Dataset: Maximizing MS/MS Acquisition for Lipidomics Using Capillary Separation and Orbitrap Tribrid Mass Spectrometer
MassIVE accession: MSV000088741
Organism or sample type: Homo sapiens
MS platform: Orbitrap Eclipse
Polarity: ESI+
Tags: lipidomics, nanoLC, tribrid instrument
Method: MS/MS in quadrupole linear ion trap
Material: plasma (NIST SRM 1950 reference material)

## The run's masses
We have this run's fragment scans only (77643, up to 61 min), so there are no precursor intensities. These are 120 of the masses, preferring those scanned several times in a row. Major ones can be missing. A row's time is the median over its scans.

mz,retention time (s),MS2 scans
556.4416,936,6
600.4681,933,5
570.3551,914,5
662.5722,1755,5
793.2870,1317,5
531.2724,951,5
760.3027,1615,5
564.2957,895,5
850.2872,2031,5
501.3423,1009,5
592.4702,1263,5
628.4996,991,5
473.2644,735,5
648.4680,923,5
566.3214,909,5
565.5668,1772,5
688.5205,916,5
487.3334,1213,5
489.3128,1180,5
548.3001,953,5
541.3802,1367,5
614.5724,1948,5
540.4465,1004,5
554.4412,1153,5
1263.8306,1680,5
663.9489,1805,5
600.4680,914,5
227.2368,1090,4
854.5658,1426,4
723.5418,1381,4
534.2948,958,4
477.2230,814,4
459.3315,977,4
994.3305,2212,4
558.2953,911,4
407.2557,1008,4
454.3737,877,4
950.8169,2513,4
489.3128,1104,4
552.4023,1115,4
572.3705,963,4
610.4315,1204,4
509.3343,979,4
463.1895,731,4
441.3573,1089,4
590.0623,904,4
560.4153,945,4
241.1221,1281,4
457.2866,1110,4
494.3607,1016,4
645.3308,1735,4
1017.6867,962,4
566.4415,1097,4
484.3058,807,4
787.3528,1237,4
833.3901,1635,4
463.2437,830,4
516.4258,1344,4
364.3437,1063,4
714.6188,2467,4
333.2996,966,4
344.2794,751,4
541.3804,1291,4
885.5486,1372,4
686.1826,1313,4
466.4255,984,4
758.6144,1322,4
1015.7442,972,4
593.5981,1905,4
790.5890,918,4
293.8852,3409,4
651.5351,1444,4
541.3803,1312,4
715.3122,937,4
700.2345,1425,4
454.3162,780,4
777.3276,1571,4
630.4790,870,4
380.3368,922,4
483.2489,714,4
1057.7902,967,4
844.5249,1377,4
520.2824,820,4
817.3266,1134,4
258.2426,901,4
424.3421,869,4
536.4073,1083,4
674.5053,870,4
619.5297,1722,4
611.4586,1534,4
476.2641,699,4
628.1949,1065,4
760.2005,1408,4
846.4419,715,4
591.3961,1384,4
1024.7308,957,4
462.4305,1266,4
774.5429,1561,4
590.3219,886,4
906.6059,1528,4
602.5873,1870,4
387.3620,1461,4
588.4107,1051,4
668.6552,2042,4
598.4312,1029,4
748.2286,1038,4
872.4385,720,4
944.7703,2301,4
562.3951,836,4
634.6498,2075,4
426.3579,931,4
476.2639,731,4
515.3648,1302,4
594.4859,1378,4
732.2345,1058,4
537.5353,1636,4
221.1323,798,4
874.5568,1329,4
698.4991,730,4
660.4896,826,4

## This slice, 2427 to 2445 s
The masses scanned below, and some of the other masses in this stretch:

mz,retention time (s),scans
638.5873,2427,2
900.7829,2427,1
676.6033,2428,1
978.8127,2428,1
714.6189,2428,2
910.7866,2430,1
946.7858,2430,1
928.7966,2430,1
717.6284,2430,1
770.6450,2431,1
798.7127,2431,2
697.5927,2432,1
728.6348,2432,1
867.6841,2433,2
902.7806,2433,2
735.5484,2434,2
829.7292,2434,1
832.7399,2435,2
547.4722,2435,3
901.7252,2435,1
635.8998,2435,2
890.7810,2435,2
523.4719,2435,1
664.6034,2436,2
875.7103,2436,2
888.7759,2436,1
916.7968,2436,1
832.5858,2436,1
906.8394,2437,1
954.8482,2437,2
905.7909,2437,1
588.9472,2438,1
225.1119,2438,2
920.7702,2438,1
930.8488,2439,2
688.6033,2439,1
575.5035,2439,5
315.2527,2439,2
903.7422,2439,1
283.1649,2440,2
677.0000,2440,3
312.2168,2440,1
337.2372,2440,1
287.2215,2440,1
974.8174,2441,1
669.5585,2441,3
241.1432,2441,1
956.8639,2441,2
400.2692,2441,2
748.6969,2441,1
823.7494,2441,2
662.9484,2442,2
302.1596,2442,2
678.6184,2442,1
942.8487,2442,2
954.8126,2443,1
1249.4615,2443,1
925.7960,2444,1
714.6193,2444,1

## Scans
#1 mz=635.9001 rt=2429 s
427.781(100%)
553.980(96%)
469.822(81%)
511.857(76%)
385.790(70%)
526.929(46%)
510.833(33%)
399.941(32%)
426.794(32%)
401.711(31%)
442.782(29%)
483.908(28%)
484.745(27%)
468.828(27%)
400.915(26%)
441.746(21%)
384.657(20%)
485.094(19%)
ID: Reads as inorganic or metal-containing ion. (p = 0.65)

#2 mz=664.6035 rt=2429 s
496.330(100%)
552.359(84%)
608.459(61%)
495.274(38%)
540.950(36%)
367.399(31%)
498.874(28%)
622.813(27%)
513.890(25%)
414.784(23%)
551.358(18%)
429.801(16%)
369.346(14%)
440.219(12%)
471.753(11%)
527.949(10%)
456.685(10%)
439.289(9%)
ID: Tentative composition C45H78NO2+. Some main peaks are unassigned, so the spectrum may be mixed.

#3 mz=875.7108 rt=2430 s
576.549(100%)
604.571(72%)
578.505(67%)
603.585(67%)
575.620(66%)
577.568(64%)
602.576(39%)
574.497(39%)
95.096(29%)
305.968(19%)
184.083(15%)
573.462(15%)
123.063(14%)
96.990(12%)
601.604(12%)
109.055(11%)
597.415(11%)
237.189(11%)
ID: Tentative composition C55H96NaO6+. This ion alone may not settle the call.

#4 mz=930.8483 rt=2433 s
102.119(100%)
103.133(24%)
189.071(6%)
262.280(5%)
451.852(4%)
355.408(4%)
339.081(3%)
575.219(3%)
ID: Tentative composition C59H112NO6+. Some main peaks are unassigned, so the spectrum may be mixed.

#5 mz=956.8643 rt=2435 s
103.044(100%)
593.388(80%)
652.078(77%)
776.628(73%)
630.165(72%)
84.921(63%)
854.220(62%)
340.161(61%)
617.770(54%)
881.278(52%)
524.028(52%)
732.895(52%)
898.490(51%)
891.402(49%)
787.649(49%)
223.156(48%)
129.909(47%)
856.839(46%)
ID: Tentative composition C61H114NO6+. Some main peaks are unassigned, so the spectrum may be mixed.

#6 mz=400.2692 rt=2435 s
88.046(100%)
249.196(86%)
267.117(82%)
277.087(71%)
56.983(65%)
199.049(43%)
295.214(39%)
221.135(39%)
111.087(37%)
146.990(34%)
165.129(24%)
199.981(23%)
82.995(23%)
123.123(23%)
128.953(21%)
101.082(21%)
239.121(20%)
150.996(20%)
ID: Tentative composition C21H38NO6+. Some main peaks are unassigned, so the spectrum may be mixed.

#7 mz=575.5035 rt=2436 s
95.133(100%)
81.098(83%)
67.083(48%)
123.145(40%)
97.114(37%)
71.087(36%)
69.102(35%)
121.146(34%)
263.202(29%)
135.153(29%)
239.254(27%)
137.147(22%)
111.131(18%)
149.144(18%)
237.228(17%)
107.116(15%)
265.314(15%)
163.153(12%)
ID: Ion formula C37H67O4+; adduct and structure open. A better scan would help confirm this.

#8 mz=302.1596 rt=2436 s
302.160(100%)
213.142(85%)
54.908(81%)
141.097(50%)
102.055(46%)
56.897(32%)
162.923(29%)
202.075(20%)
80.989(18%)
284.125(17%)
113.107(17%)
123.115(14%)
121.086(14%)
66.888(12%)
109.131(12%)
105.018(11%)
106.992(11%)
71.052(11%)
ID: Ion formula C14H24NO6+; adduct and structure open. A better scan would help confirm this. Some main peaks are unassigned, so the spectrum may be mixed.

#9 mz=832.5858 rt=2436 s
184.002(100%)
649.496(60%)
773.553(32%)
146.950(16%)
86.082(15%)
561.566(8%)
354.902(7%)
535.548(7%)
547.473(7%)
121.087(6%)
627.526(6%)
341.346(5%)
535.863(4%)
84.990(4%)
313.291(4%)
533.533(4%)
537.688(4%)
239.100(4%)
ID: Probably PC 40:7, C48H82NO8P, as [M+H]+. A better scan would help confirm this. (p = 0.80)

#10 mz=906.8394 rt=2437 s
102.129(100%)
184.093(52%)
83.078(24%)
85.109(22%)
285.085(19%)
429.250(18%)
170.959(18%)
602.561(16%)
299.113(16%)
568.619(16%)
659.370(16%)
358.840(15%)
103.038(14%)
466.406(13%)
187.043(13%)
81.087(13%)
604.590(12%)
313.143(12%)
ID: Tentative composition C57H110NO6+. What was isolated is the M+2 isotope of that ion.

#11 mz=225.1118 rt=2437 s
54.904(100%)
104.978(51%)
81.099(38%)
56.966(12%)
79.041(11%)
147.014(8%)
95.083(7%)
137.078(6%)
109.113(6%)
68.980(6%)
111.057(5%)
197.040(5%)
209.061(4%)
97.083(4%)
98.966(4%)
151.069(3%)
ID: Ion formula C12H17O4+; adduct and structure open. A better scan would help confirm this.

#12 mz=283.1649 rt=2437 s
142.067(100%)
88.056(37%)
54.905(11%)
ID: Tentative composition C14H23N2O4+. A better scan would help confirm this. Some main peaks are unassigned, so the spectrum may be mixed.

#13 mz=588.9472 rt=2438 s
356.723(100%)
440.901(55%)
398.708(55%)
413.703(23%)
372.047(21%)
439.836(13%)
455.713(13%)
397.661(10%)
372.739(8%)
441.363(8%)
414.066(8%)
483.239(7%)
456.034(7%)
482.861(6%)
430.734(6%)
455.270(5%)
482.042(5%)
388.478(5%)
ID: Reads as inorganic or metal-containing ion. (p = 0.65)

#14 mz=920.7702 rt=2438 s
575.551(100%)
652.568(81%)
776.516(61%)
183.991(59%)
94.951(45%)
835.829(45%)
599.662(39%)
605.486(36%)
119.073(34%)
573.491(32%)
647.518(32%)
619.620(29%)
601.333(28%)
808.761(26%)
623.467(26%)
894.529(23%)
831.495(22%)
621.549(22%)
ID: Ion formula C59H102NO6+; adduct and structure open.

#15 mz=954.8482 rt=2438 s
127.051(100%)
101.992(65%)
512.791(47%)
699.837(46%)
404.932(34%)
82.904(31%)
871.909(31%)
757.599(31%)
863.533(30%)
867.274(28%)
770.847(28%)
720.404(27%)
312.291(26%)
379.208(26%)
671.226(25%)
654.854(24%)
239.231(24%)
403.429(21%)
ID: Tentative composition C61H112NO6+. Some main peaks are unassigned, so the spectrum may be mixed.

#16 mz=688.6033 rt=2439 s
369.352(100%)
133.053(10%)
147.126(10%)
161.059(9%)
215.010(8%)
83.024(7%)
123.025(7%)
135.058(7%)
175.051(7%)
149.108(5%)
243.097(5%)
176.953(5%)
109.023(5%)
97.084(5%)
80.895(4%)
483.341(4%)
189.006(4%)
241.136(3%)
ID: Fragments are those of a cholesteryl ester. Mass fits CE 20:5, C47H74O2, as [M+NH4]+.
Peaks: m/z 161.059 C10H9O2+

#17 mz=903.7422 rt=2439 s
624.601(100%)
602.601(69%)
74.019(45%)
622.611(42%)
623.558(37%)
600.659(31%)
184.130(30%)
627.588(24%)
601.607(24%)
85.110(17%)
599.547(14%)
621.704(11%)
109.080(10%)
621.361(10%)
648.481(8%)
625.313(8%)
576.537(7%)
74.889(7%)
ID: Tentative composition C57H100NaO6+. A better scan would help confirm this.

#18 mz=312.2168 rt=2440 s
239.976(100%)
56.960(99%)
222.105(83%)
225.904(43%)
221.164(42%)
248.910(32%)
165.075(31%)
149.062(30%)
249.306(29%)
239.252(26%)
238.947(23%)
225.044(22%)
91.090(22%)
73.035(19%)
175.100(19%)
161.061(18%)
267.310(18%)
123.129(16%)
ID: Tentative composition C17H30NO4+. Some main peaks are unassigned, so the spectrum may be mixed.

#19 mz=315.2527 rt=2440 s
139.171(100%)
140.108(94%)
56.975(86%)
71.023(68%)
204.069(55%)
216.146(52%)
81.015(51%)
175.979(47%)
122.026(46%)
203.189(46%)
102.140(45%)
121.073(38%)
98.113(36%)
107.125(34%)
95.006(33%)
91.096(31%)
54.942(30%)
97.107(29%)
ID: Tentative composition C18H35O4+. A better scan would help confirm this. Some main peaks are unassigned, so the spectrum may be mixed.

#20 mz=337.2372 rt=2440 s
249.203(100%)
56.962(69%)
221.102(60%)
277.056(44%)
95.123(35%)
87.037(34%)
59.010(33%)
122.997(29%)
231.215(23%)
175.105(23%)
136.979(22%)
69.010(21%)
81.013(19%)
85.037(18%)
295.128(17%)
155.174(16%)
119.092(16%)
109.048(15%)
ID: Tentative composition C20H33O4+. Some main peaks are unassigned, so the spectrum may be mixed.

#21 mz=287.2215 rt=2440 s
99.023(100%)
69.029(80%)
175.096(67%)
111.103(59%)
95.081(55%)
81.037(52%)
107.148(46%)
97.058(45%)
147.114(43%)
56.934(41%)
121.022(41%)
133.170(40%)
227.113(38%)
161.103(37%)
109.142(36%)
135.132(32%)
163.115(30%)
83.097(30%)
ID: Tentative composition C16H31O4+. Some main peaks are unassigned, so the spectrum may be mixed.

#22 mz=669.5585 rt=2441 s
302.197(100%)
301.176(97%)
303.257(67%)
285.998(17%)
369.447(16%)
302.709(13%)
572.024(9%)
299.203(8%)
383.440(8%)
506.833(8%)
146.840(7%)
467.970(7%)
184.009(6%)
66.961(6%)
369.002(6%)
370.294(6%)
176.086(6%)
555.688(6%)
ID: Ion formula C45H74NaO2+; adduct and structure open. A better scan would help confirm this. Some main peaks are unassigned, so the spectrum may be mixed.

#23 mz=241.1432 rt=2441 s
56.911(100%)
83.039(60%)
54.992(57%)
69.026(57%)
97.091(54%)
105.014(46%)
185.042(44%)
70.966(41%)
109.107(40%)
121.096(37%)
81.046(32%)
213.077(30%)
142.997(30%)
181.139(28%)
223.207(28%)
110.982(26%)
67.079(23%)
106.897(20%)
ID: Unassigned.

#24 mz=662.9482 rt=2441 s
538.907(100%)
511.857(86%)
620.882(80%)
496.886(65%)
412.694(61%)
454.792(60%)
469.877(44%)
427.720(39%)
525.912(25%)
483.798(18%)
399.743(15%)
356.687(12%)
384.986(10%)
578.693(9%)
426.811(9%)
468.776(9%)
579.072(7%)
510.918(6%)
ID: Reads as inorganic or metal-containing ion. (p = 0.65)

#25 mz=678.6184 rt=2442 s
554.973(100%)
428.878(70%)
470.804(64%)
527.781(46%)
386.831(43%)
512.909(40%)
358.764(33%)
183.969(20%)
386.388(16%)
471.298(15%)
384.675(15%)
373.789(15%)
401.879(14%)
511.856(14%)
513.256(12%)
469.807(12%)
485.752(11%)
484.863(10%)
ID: Reads as inorganic or metal-containing ion. (p = 0.65)

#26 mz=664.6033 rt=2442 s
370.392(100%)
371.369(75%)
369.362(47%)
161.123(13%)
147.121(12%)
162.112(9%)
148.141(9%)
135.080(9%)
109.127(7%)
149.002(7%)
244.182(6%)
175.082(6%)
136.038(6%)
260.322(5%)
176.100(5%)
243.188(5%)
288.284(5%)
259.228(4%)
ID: Ion formula C45H78NO2+; adduct and structure open. A better scan would help confirm this. Some main peaks are unassigned, so the spectrum may be mixed.

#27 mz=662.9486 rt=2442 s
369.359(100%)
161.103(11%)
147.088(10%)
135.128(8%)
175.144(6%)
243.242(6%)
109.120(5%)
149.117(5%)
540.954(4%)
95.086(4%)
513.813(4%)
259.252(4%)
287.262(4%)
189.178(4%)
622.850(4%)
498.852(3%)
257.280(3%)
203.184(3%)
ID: Reads as inorganic or metal-containing ion. A better scan would help confirm this. (p = 0.78)

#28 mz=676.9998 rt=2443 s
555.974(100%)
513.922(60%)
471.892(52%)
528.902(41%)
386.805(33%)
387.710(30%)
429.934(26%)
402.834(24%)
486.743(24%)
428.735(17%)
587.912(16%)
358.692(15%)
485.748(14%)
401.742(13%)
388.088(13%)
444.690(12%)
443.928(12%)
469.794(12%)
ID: Reads as inorganic or metal-containing ion. (p = 0.65)

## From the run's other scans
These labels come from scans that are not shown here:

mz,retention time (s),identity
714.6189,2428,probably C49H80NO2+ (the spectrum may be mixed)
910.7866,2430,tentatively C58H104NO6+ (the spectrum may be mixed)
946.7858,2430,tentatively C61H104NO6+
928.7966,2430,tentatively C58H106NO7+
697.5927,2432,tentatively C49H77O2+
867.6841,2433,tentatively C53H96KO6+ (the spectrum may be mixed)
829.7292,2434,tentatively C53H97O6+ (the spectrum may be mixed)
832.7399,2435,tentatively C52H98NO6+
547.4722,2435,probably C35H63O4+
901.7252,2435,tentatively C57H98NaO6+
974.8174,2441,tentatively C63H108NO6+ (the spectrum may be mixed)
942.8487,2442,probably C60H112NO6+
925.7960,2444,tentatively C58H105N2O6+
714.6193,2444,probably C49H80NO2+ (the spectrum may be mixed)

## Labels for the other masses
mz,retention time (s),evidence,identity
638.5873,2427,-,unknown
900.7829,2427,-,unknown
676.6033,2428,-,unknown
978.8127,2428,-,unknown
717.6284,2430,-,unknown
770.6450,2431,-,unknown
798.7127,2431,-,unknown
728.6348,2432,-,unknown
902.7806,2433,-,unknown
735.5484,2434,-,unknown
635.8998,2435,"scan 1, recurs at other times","probably an inorganic or metal-containing ion (perhaps background, or a peak's tail)"
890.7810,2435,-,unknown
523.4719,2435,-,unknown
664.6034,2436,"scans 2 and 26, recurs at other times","tentatively C45H78NO2+ (the spectrum may be mixed) (perhaps background, or a peak's tail)"
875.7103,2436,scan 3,tentatively C55H96NaO6+
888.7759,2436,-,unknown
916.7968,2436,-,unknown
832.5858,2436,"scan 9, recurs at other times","likely PC 40:7, C48H82NO8P [M+H]+ (perhaps background, or a peak's tail)"
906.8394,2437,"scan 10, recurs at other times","perhaps an isotope peak of C57H110NO6+ (perhaps background, or a peak's tail)"
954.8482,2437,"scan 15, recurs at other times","tentatively C61H112NO6+ (the spectrum may be mixed) (perhaps background, or a peak's tail)"
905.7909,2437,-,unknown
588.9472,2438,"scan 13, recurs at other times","probably an inorganic or metal-containing ion (perhaps background, or a peak's tail)"
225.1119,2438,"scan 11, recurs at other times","probably C12H17O4+ (perhaps background, or a peak's tail)"
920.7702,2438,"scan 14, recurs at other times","probably C59H102NO6+ (perhaps background, or a peak's tail)"
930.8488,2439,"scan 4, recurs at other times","tentatively C59H112NO6+ (the spectrum may be mixed) (perhaps background, or a peak's tail)"
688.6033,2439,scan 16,"CE 20:5, C47H74O2 [M+NH4]+"
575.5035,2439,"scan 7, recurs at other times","probably C37H67O4+ (perhaps background, or a peak's tail)"
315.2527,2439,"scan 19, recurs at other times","tentatively C18H35O4+ (the spectrum may be mixed) (perhaps background, or a peak's tail)"
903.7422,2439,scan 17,tentatively C57H100NaO6+
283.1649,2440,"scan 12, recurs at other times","tentatively C14H23N2O4+ (the spectrum may be mixed) (perhaps background, or a peak's tail)"
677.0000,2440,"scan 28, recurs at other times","probably an inorganic or metal-containing ion (perhaps background, or a peak's tail)"
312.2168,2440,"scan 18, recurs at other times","tentatively C17H30NO4+ (the spectrum may be mixed) (perhaps background, or a peak's tail)"
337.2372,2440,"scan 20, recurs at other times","tentatively C20H33O4+ (the spectrum may be mixed) (perhaps background, or a peak's tail)"
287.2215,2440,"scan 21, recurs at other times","tentatively C16H31O4+ (the spectrum may be mixed) (perhaps background, or a peak's tail)"
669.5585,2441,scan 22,probably C45H74NaO2+ (the spectrum may be mixed)
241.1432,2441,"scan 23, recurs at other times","unknown (perhaps background, or a peak's tail)"
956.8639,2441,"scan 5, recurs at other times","tentatively C61H114NO6+ (the spectrum may be mixed) (perhaps background, or a peak's tail)"
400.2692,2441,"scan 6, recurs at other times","tentatively C21H38NO6+ (the spectrum may be mixed) (perhaps background, or a peak's tail)"
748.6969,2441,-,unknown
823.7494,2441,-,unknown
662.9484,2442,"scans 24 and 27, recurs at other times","probably an inorganic or metal-containing ion (perhaps background, or a peak's tail)"
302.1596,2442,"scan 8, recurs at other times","probably C14H24NO6+ (the spectrum may be mixed) (perhaps background, or a peak's tail)"
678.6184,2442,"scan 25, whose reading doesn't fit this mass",unknown
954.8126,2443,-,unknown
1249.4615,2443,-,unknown